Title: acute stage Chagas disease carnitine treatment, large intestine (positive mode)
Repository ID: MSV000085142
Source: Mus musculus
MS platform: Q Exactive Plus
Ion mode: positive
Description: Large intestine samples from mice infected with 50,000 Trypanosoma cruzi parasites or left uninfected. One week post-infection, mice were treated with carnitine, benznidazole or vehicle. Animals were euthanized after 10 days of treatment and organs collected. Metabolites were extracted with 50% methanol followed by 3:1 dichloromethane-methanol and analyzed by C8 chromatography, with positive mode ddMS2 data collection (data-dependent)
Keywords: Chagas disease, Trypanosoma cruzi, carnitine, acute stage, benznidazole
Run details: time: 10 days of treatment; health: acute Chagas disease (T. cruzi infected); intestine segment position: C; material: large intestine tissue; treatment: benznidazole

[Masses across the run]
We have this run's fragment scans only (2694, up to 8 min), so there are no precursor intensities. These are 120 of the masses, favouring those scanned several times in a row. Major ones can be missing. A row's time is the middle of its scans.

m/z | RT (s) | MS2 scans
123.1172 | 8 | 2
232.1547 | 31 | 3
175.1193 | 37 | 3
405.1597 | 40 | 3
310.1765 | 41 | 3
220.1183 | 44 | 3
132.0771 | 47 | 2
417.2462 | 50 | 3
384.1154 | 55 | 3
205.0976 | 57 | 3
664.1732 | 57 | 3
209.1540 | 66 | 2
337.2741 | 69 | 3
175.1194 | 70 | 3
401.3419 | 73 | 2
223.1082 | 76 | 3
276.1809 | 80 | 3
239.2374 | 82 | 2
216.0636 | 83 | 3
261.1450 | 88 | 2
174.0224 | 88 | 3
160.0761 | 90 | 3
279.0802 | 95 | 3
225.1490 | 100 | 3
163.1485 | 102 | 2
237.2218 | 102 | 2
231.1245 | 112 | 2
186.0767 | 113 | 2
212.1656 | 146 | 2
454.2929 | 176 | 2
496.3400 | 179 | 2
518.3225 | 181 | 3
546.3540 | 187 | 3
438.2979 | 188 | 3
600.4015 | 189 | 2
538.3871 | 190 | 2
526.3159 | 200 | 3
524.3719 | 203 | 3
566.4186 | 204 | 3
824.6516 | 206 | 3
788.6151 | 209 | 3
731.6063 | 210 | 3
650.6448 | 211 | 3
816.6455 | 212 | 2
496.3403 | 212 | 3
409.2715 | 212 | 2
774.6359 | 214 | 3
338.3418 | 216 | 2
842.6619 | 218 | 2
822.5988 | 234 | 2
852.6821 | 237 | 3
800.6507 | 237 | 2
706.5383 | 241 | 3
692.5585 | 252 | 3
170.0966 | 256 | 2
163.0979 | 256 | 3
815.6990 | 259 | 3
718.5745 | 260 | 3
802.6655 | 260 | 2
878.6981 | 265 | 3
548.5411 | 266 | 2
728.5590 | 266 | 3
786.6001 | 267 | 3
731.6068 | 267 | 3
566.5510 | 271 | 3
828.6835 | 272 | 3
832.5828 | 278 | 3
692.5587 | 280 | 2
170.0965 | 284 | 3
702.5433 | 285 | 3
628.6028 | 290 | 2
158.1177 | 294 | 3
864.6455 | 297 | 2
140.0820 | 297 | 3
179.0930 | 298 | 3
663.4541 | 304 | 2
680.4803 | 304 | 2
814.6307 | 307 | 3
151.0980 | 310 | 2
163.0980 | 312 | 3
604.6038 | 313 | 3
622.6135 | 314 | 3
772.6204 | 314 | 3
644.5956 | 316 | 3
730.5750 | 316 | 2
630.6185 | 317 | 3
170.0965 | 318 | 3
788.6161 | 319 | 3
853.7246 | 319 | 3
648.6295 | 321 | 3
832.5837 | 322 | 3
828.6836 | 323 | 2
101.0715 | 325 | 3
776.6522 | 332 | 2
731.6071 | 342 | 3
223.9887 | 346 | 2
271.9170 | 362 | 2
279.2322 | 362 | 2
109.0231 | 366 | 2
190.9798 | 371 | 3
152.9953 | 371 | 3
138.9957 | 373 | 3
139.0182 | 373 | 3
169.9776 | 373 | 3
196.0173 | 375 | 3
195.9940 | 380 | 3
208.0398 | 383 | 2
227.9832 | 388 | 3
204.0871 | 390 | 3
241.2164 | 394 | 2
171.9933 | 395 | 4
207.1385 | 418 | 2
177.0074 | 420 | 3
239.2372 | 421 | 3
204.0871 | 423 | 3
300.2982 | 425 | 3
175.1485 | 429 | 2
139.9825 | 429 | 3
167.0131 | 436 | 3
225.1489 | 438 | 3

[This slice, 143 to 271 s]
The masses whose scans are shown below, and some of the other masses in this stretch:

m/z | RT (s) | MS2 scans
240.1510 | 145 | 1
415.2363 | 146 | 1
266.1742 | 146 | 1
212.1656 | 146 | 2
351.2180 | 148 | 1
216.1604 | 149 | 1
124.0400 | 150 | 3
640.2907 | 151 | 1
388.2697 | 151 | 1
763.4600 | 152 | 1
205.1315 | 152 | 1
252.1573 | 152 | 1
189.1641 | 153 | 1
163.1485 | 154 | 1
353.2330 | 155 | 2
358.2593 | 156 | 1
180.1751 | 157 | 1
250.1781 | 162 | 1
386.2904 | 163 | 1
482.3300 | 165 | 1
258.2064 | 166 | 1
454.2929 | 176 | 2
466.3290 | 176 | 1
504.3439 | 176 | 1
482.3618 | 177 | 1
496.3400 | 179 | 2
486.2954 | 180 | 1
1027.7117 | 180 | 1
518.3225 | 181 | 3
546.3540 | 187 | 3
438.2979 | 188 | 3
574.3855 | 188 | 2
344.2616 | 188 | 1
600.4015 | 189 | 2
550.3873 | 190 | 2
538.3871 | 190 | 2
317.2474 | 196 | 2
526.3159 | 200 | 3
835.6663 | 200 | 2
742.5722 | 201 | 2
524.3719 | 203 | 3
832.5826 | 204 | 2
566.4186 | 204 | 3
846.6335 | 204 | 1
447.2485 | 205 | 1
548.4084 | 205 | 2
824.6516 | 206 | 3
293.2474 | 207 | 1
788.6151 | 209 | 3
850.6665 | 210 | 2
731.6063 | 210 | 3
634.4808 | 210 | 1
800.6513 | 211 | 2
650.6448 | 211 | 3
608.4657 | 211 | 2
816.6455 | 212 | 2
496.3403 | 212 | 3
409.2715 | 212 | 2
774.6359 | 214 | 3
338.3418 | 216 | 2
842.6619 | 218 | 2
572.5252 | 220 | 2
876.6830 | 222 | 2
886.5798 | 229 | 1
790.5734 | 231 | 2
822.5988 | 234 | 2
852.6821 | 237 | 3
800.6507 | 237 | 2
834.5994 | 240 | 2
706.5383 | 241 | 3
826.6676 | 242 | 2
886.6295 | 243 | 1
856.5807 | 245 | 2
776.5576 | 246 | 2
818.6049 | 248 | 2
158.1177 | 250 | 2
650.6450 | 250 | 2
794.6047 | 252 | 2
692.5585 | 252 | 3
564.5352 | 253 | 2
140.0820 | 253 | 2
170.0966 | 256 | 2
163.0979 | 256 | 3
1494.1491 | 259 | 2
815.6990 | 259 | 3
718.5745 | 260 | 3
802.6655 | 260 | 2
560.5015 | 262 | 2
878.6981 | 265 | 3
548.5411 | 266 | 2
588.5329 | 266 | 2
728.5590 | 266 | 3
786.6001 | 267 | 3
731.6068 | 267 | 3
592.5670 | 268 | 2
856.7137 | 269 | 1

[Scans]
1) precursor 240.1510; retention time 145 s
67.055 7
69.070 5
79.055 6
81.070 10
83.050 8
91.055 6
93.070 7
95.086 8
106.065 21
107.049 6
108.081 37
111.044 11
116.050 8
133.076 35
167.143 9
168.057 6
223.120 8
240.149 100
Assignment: Tentative composition C15H18N3+. The call may need more than this one scan.
Peaks:
  240.149 C15H18N3+ (precursor)
  133.076 C8H9N2+
  116.050 C8H6N+
  108.081 C7H10N+
  106.065 C7H8N+
  95.086 C7H11+
  93.070 C7H9+
  91.055 C7H7+
  81.070 C6H9+
  79.055 C6H7+
  69.070 C5H9+
  67.055 C5H7+
Chance of each structure for C15H17N3 [M+H]+:
  0.51 Ditolylguanidine, Cc1ccccc1N=C(N)Nc1ccccc1C
  0.49 none of these

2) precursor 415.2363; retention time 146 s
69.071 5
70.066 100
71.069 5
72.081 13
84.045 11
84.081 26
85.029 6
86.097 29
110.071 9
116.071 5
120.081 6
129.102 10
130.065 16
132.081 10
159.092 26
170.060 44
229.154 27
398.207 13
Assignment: C22H31N4O4+; most likely C22H30N4O4 as [M+H]+. No structure assigned.
Peaks:
  398.207 C22H28N3O4+
  229.154 C11H21N2O3+
  170.060 C11H8NO+
  159.092 C10H11N2+
  132.081 C9H10N+
  130.065 C9H8N+
  129.102 C6H13N2O+
  120.081 C8H10N+
  116.071 C5H10NO2+
  110.071 C5H8N3+
  86.097 C5H12N+
  85.029 C4H5O2+
  84.081 C5H10N+
  84.045 C4H6NO+
  72.081 C4H10N+
  70.066 C4H8N+
  69.071 C5H9+
Chance of each structure for C22H30N4O4 [M+H]+:
  0.49 CCC(C)C(NC(=O)C1CCCN1C(=O)C(N)Cc1c[nH]c2ccccc12)C(=O)O
  0.05 CC(C)CC(NC(=O)C1CCCN1C(=O)C(N)Cc1c[nH]c2ccccc12)C(=O)O
  0.46 none of these

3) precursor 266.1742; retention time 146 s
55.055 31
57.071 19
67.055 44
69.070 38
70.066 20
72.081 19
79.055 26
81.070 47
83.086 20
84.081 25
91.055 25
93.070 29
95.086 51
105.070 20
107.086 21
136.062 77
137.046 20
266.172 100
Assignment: Tentative composition C13H25NNaO3+. Another ion of the same compound would help confirm this.
Peaks:
  266.172 C13H25NNaO3+ (precursor)
  107.086 C8H11+
  105.070 C8H9+
  95.086 C7H11+
  93.070 C7H9+
  91.055 C7H7+
  84.081 C5H10N+
  83.086 C6H11+
  81.070 C6H9+
  79.055 C6H7+
  72.081 C4H10N+
  70.066 C4H8N+
  69.070 C5H9+
  67.055 C5H7+
  57.071 C4H9+
  55.055 C4H7+

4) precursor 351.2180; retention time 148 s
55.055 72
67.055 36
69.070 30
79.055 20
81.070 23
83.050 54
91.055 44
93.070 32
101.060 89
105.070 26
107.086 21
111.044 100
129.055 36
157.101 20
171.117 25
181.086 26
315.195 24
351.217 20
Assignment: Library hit: CCC=CCC(O)C=CC1C(O)CC2OC(=CCCCC(=O)O)CC21; C20H30O5; [M+H]+.
Peaks:
  351.217 C20H31O5+ (precursor)
  315.195 C20H27O3+
  181.086 C10H13O3+
  171.117 C13H15+
  157.101 C12H13+
  129.055 C6H9O3+
  111.044 C6H7O2+
  107.086 C8H11+
  105.070 C8H9+
  101.060 C5H9O2+
  93.070 C7H9+
  91.055 C7H7+
  83.050 C5H7O+
  81.070 C6H9+
  79.055 C6H7+
  69.070 C5H9+ from *CC=CCC
  67.055 C5H7+
  55.055 C4H7+ from *C=CCC

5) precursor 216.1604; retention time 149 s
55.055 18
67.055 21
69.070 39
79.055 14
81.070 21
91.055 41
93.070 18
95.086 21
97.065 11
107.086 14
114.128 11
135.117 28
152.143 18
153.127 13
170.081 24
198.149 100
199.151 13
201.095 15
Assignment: Composition C11H22NO3+; not identified further.
Peaks:
  198.149 C11H20NO2+
  153.127 C10H17O+
  152.143 C10H18N+
  135.117 C10H15+
  114.128 C7H16N+
  107.086 C8H11+
  97.065 C6H9O+
  95.086 C7H11+
  93.070 C7H9+
  91.055 C7H7+
  81.070 C6H9+
  79.055 C6H7+
  69.070 C5H9+
  67.055 C5H7+
  55.055 C4H7+

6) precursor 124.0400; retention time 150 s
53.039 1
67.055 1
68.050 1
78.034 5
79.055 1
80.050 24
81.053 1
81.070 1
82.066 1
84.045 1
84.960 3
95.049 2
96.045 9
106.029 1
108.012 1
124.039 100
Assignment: nicotinic acid, C6H5NO2, [M+H]+, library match (level 2). SMILES O=C(O)c1cccnc1 Could also be Isonicotinic acid (O=C(O)c1ccncc1). Class: Pyridines and derivatives.
Peaks:
  124.039 C6H6NO2+ (precursor)
  96.045 C5H6NO+
  80.050 C5H6N+
  78.034 C5H4N+
  68.050 C4H6N+
  53.039 C4H5+

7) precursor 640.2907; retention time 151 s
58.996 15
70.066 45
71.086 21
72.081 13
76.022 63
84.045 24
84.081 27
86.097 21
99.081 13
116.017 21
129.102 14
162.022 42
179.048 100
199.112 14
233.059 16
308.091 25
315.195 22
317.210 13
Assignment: Tentative composition C30H46N3O10S+. Class: Carboxylic acids and derivatives.
Peaks:
  317.210 C18H27N3O2+•
  315.195 C18H25N3O2+•
  308.091 C10H18N3O6S+
  199.112 C14H15O+
  179.048 C5H11N2O3S+
  162.022 C5H8NO3S+
  129.102 C6H13N2O+
  116.017 C4H6NOS+
  99.081 C6H11O+
  86.097 C5H12N+
  84.081 C5H10N+
  84.045 C4H6NO+
  76.022 C2H6NS+
  72.081 C4H10N+
  71.086 C5H11+
  70.066 C4H8N+
  58.996 C2H3S+

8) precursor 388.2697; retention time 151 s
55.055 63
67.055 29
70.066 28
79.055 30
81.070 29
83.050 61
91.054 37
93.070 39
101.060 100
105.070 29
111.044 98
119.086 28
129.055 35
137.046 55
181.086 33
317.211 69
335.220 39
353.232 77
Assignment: Composition C20H38NO6+; not identified further.
Peaks:
  353.232 C20H33O5+
  317.211 C20H29O3+
  181.086 C10H13O3+
  129.055 C6H9O3+
  119.086 C9H11+
  111.044 C6H7O2+
  105.070 C8H9+
  101.060 C5H9O2+
  93.070 C7H9+
  91.054 C7H7+
  83.050 C5H7O+
  81.070 C6H9+
  79.055 C6H7+
  67.055 C5H7+
  55.055 C4H7+

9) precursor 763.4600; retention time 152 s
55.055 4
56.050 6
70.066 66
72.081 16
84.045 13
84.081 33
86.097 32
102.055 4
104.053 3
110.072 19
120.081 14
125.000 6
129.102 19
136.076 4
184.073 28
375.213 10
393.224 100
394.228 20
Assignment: Low-mass fragments fit 120.081 C8H10N+, 110.072 C5H8N3+, 86.097 C5H12N+, 84.081 C5H10N+, 84.045 C4H6NO+, 72.081 C4H10N+, 70.066 C4H8N+, 56.050 C3H6N+.

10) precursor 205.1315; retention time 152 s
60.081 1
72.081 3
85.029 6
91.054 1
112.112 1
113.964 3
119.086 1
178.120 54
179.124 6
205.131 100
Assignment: Composition C10H18N2NaO+; not identified further.
Peaks:
  205.131 C10H18N2NaO+ (precursor)
  178.120 C9H17NNaO+
  72.081 C4H10N+

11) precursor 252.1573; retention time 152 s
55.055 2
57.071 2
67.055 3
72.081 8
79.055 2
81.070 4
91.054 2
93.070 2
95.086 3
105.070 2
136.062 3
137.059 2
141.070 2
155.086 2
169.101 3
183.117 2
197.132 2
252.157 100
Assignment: Composition C12H23NNaO3+; not identified further. Another ion of the same compound would help confirm this.
Peaks:
  252.157 C12H23NNaO3+ (precursor)
  137.059 C8H9O2+
  105.070 C8H9+
  95.086 C7H11+
  93.070 C7H9+
  91.054 C7H7+
  81.070 C6H9+
  79.055 C6H7+
  72.081 C4H10N+
  67.055 C5H7+
  57.071 C4H9+
  55.055 C4H7+

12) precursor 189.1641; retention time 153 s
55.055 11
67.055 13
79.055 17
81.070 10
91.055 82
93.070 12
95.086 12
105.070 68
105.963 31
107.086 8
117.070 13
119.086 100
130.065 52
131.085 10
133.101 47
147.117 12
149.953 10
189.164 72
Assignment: Composition C14H21+; not identified further.
Peaks:
  189.164 C14H21+ (precursor)
  147.117 C11H15+
  133.101 C10H13+
  131.085 C10H11+
  119.086 C9H11+
  117.070 C9H9+
  107.086 C8H11+
  105.070 C8H9+
  95.086 C7H11+
  93.070 C7H9+
  91.055 C7H7+
  81.070 C6H9+
  79.055 C6H7+
  67.055 C5H7+
  55.055 C4H7+

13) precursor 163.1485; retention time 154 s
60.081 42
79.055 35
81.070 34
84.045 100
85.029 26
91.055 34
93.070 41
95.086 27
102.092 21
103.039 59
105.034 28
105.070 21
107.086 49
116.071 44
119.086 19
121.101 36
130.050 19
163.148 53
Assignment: Tentative composition C12H19+.

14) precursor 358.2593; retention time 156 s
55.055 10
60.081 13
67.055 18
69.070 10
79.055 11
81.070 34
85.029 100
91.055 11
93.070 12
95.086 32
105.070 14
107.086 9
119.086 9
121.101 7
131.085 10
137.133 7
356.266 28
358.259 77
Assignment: Fragments are those of a acylcarnitine. Mass fits CAR 12:1;O, C19H35NO5, as [M+H]+.
Peaks:
  358.259 C19H36NO5+ (precursor)
  137.133 C10H17+
  131.085 C10H11+
  121.101 C9H13+
  119.086 C9H11+
  107.086 C8H11+
  105.070 C8H9+
  95.086 C7H11+
  93.070 C7H9+
  91.055 C7H7+
  85.029 C4H5O2+
  81.070 C6H9+
  79.055 C6H7+
  69.070 C5H9+
  67.055 C5H7+
  60.081 C3H10N+
  55.055 C4H7+

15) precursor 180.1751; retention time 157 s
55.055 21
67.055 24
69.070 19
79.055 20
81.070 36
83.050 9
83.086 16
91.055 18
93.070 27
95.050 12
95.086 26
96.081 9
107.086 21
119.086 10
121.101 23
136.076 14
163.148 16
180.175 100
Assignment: Composition C12H22N+; not identified further.
Peaks:
  180.175 C12H22N+ (precursor)
  163.148 C12H19+
  121.101 C9H13+
  107.086 C8H11+
  96.081 C6H10N+
  95.086 C7H11+
  93.070 C7H9+
  91.055 C7H7+
  83.086 C6H11+
  81.070 C6H9+
  79.055 C6H7+
  69.070 C5H9+
  67.055 C5H7+
  55.055 C4H7+

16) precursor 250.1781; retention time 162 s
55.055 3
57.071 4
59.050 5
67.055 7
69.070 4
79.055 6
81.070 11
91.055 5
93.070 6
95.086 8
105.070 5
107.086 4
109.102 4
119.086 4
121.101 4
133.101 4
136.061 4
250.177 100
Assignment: C13H25NNaO2+; most likely C13H25NO2 as [M+Na]+. No structure assigned. Another ion of the same compound would help confirm this.
Peaks:
  250.177 C13H25NNaO2+ (precursor)
  133.101 C10H13+
  121.101 C9H13+
  119.086 C9H11+
  109.102 C8H13+
  107.086 C8H11+
  105.070 C8H9+
  95.086 C7H11+
  93.070 C7H9+
  91.055 C7H7+
  81.070 C6H9+
  79.055 C6H7+
  69.070 C5H9+
  67.055 C5H7+
  59.050 C3H7O+
  57.071 C4H9+
  55.055 C4H7+

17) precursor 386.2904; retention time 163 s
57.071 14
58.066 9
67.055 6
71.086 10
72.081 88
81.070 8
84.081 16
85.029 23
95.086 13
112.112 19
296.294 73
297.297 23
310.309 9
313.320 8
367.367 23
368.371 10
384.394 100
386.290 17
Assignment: Tentative composition C21H40NO5+.

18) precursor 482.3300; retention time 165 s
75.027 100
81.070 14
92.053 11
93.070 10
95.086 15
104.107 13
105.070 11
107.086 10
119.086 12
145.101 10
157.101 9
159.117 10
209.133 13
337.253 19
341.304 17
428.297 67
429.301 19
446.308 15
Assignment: Composition C27H48NO4S+; not identified further. Class: Steroids and steroid derivatives.
Peaks:
  446.308 C27H44NO2S+
  341.304 C21H41O3+
  337.253 C24H33O+
  209.133 C16H17+
  159.117 C12H15+
  157.101 C12H13+
  145.101 C11H13+
  119.086 C9H11+
  107.086 C8H11+
  105.070 C8H9+
  104.107 C5H14NO+
  95.086 C7H11+
  93.070 C7H9+
  92.053 C3H10NS+
  81.070 C6H9+
  75.027 C3H7S+

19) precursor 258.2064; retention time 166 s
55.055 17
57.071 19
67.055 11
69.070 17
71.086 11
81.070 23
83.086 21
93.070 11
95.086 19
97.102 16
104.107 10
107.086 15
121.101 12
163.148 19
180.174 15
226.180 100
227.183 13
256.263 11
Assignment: C14H28NO3+; most likely C14H27NO3 as [M+H]+. No structure assigned.
Peaks:
  226.180 C13H24NO2+
  180.174 C12H22N+
  163.148 C12H19+
  121.101 C9H13+
  107.086 C8H11+
  104.107 C5H14NO+
  97.102 C7H13+
  95.086 C7H11+
  93.070 C7H9+
  83.086 C6H11+
  81.070 C6H9+
  71.086 C5H11+
  69.070 C5H9+
  67.055 C5H7+
  57.071 C4H9+
  55.055 C4H7+

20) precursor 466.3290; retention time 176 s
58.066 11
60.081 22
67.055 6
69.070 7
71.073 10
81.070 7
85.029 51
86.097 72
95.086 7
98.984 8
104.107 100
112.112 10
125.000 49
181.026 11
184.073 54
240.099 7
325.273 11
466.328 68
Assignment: Lipid LPC O-15:1 (C23H48NO6P, [M+H]+); chains and positions are not fixed.
Peaks:
  466.328 C23H49NO6P+ (precursor)
  325.273 C20H37O3+
  184.073 C5H15NO4P+
  181.026 C5H10O5P+
  125.000 C2H6O4P+
  112.112 C7H14N+
  104.107 C5H14NO+
  98.984 H4O4P+
  95.086 C7H11+
  86.097 C5H12N+
  85.029 C4H5O2+
  81.070 C6H9+
  69.070 C5H9+
  67.055 C5H7+
  60.081 C3H10N+
  58.066 C3H8N+

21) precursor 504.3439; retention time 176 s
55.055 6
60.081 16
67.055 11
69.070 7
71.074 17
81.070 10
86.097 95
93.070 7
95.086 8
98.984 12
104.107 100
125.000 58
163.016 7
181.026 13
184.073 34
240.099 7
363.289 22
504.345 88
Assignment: C26H51NO6P+; most likely C26H50NO6P as [M+H]+. No structure assigned. Class: Glycerophospholipids.
Peaks:
  504.345 C26H51NO6P+ (precursor)
  363.289 C23H39O3+
  240.099 C8H19NO5P+
  184.073 C5H15NO4P+
  181.026 C5H10O5P+
  163.016 C5H8O4P+
  125.000 C2H6O4P+
  104.107 C5H14NO+
  98.984 H4O4P+
  95.086 C7H11+
  93.070 C7H9+
  86.097 C5H12N+
  81.070 C6H9+
  69.070 C5H9+
  67.055 C5H7+
  60.081 C3H10N+
  55.055 C4H7+

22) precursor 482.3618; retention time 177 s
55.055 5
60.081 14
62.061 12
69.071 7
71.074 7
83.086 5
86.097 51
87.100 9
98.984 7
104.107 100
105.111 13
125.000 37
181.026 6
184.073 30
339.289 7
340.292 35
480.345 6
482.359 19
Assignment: C24H52NO6P, [M+H]+: LPC O-16:0 or an isomer (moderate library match). Belongs to ether lysophosphatidylcholine.
Peaks:
  482.359 C24H53NO6P+ (precursor)
  184.073 C5H15NO4P+
  125.000 C2H6O4P+
  104.107 C5H14NO+
  98.984 H4O4P+
  86.097 C5H12N+
  60.081 C3H10N+

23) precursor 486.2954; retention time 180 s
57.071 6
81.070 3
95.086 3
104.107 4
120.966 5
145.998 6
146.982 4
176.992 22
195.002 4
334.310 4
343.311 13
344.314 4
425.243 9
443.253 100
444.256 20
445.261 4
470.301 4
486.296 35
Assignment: Composition C23H46NNaO6P+; not identified further.
Peaks:
  486.296 C23H46NNaO6P+ (precursor)
  443.253 C21H41NaO6P+
  425.243 C21H39NaO5P+
  176.992 C3H7NaO5P+
  145.998 C2H6NNaO3P+
  104.107 C5H14NO+
  57.071 C4H9+

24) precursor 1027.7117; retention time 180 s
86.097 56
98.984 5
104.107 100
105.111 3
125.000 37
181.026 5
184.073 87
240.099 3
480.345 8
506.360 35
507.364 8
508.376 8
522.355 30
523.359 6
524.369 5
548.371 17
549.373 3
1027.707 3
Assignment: Low-mass fragments fit 104.107 C5H14NO+, 86.097 C5H12N+.

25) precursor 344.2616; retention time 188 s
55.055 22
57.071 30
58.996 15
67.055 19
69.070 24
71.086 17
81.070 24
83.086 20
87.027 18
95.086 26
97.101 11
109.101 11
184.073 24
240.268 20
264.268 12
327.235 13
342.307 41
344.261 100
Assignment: Precursor loses NH3 to 327.235. Low-mass fragments fit 109.101 C8H13+, 97.101 C7H13+, 95.086 C7H11+, 83.086 C6H11+, 81.070 C6H9+, 71.086 C5H11+, 69.070 C5H9+, 67.055 C5H7+, 57.071 C4H9+, 55.055 C4H7+.

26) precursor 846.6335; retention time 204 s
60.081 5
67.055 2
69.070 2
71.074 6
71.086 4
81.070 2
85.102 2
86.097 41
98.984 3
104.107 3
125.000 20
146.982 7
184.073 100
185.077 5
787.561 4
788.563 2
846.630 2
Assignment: Tentative composition C48H90NNaO7P+. Class: Glycerophospholipids. Another ion of the same compound would help confirm this.
Peaks:
  846.630 C48H90NNaO7P+ (precursor)
  787.561 C45H81NaO7P+
  146.982 C2H5NaO4P+
  86.097 C5H12N+
  60.081 C3H10N+

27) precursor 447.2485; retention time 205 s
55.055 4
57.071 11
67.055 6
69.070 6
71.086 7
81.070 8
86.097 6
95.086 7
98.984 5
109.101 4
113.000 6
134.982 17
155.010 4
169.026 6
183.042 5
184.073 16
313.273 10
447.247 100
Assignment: Low-mass fragments fit 109.101 C8H13+, 95.086 C7H11+, 86.097 C5H12N+, 81.070 C6H9+, 71.086 C5H11+, 69.070 C5H9+, 67.055 C5H7+, 57.071 C4H9+, 55.055 C4H7+.

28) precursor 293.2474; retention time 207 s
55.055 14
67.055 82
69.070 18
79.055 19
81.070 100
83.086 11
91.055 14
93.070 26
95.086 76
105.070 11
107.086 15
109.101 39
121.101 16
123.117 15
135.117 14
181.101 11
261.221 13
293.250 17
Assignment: A weak lead: FA 18:3 methyl ester, C19H32O2, [M+H]+.
Peaks:
  293.250 C19H33O2+ (precursor)
  261.221 C18H29O+
  135.117 C10H15+
  123.117 C9H15+
  121.101 C9H13+
  109.101 C8H13+
  107.086 C8H11+
  105.070 C8H9+
  95.086 C7H11+
  93.070 C7H9+
  91.055 C7H7+
  83.086 C6H11+
  81.070 C6H9+
  79.055 C6H7+
  69.070 C5H9+
  67.055 C5H7+
  55.055 C4H7+

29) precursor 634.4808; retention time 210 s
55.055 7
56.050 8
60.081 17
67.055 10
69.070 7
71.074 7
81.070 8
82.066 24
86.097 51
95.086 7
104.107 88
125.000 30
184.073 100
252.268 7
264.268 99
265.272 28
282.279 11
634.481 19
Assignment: C34H69NO7P+; most likely C34H68NO7P as [M+H]+. No structure assigned.
Peaks:
  634.481 C34H69NO7P+ (precursor)
  282.279 C18H36NO+
  264.268 C18H34N+
  252.268 C17H34N+
  184.073 C5H15NO4P+
  125.000 C2H6O4P+
  104.107 C5H14NO+
  95.086 C7H11+
  86.097 C5H12N+
  82.066 C5H8N+
  81.070 C6H9+
  69.070 C5H9+
  67.055 C5H7+
  60.081 C3H10N+
  56.050 C3H6N+
  55.055 C4H7+

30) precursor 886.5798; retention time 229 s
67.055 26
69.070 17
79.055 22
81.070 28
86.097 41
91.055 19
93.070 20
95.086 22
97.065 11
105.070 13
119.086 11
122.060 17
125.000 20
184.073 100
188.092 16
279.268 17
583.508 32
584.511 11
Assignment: Tentative composition C47H85NO12P+. Another ion of the same compound would help confirm this.
Peaks:
  583.508 C39H67O3+
  188.092 C8H14NO4+
  184.073 C5H15NO4P+
  125.000 C2H6O4P+
  122.060 C7H8NO+
  119.086 C9H11+
  105.070 C8H9+
  97.065 C6H9O+
  95.086 C7H11+
  93.070 C7H9+
  91.055 C7H7+
  86.097 C5H12N+
  81.070 C6H9+
  79.055 C6H7+
  69.070 C5H9+
  67.055 C5H7+

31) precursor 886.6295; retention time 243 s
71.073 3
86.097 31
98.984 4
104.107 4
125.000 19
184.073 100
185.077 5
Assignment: Tentative composition C50H90NNaO8P+. Class: Glycerophospholipids.
Peaks:
  104.107 C5H14NO+
  86.097 C5H12N+

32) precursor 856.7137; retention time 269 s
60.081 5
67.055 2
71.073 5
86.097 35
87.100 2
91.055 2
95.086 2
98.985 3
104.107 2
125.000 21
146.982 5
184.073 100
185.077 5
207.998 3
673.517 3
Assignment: C50H99NO7P+; most likely C50H98NO7P as [M+H]+. No structure assigned. Class: Glycerophospholipids.
Peaks:
  184.073 C5H15NO4P+
  125.000 C2H6O4P+
  86.097 C5H12N+
  60.081 C3H10N+

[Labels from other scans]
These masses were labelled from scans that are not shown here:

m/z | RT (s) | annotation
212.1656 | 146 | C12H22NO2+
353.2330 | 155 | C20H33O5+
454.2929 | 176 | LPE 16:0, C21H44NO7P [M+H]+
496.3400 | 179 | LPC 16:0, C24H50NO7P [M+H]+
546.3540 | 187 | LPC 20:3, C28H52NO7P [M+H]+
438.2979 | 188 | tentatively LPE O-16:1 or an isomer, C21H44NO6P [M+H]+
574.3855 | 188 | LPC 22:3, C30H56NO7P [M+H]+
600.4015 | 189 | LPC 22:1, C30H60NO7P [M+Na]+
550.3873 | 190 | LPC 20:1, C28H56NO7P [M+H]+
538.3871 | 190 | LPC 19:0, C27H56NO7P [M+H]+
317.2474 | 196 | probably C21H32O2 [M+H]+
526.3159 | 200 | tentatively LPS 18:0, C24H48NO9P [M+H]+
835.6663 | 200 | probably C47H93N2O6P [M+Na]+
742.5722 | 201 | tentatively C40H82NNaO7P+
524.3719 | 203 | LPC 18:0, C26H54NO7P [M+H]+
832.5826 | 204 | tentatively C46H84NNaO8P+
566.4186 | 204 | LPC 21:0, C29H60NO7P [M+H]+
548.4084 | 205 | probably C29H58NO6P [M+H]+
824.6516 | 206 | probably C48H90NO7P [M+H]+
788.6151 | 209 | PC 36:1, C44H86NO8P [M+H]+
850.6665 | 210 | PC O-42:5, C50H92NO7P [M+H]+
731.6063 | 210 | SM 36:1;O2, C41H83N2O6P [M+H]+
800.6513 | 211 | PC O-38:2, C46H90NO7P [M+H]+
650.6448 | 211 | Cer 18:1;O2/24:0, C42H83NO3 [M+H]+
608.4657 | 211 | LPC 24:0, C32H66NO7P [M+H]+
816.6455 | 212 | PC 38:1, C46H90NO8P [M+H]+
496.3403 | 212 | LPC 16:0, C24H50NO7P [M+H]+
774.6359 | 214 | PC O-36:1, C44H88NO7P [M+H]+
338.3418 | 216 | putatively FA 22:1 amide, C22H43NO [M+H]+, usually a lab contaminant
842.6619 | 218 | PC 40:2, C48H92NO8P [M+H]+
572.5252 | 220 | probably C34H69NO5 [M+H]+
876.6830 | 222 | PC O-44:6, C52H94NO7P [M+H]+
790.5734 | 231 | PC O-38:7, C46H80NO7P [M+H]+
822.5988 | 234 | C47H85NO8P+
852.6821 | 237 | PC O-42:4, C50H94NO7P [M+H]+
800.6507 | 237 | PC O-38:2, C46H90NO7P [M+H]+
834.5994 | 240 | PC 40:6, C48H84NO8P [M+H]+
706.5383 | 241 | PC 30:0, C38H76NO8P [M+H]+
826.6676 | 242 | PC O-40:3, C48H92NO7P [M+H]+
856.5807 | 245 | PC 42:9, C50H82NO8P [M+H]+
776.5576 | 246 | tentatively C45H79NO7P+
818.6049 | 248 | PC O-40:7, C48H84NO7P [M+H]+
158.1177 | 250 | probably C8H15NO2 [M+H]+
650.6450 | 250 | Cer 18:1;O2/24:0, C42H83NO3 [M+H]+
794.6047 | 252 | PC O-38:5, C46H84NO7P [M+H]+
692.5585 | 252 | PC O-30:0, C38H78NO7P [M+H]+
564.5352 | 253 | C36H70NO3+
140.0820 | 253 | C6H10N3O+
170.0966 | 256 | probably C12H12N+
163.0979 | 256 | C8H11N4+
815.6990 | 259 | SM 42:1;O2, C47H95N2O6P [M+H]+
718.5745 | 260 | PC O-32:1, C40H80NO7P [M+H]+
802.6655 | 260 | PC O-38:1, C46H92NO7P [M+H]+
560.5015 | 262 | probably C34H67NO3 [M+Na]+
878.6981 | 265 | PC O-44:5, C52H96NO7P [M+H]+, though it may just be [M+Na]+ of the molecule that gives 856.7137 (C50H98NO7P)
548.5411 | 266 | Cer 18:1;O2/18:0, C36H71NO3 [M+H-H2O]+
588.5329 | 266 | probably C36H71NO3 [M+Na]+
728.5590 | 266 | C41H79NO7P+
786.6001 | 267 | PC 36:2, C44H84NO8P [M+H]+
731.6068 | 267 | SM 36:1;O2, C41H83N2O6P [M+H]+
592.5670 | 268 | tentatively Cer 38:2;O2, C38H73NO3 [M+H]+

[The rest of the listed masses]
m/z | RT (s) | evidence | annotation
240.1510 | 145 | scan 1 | tentatively C15H18N3+
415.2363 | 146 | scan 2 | probably C22H30N4O4 [M+H]+
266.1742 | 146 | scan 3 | tentatively C13H25NNaO3+
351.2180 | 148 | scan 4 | putatively CCC=CCC(O)C=CC1C(O)CC2OC(=CCCCC(=O)O)CC21, C20H30O5 [M+H]+
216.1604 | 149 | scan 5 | C11H22NO3+
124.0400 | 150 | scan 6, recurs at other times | putatively nicotinic acid or an isomer, C6H5NO2 [M+H]+ (perhaps background, or a peak's tail)
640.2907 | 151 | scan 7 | tentatively C30H46N3O10S+
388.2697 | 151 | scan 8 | C20H38NO6+
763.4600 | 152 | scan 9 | unlabelled
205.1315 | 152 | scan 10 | C10H18N2NaO+
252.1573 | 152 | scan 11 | probably C12H23NNaO3+
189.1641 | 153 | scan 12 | C14H21+
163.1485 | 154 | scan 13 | tentatively C12H19+
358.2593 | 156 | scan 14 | CAR 12:1;O, C19H35NO5 [M+H]+
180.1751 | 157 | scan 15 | C12H22N+
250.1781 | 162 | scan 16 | probably C13H25NO2 [M+Na]+
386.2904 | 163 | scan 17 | tentatively C21H40NO5+
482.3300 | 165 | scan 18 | C27H48NO4S+
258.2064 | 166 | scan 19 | probably C14H27NO3 [M+H]+
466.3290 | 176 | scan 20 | LPC O-15:1, C23H48NO6P [M+H]+
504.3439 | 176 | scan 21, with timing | probably C26H50NO6P [M+H]+, though it may just be [M+Na]+ of the molecule that gives 482.3618 (tentatively LPC O-16:0 or an isomer)
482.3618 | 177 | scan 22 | tentatively LPC O-16:0 or an isomer, C24H52NO6P [M+H]+
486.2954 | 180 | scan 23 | C23H46NNaO6P+
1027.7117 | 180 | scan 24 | unlabelled
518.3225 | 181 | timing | probably [M+Na]+ of the molecule that gives 496.3400 (LPC 16:0)
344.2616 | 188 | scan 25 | unlabelled
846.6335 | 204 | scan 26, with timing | probably [M+Na]+ of the molecule that gives 824.6516 (C48H90NO7P)
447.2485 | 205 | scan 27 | unlabelled
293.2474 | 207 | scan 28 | tentatively FA 18:3 methyl ester, C19H32O2 [M+H]+
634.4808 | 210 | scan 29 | probably C34H68NO7P [M+H]+
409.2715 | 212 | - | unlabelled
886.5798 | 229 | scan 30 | tentatively C47H85NO12P+
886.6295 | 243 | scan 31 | tentatively C50H90NNaO8P+
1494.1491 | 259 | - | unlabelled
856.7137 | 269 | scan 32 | probably C50H98NO7P [M+H]+

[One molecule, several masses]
- At 179 s, 2 masses probably come from one molecule, LPC 16:0 (C24H50NO7P): 496.3400 [M+H]+ and 518.3225 [M+Na]+.
- At 206 s, 2 masses probably come from one molecule, C48H90NO7P: 824.6516 [M+H]+ and 846.6335 [M+Na]+.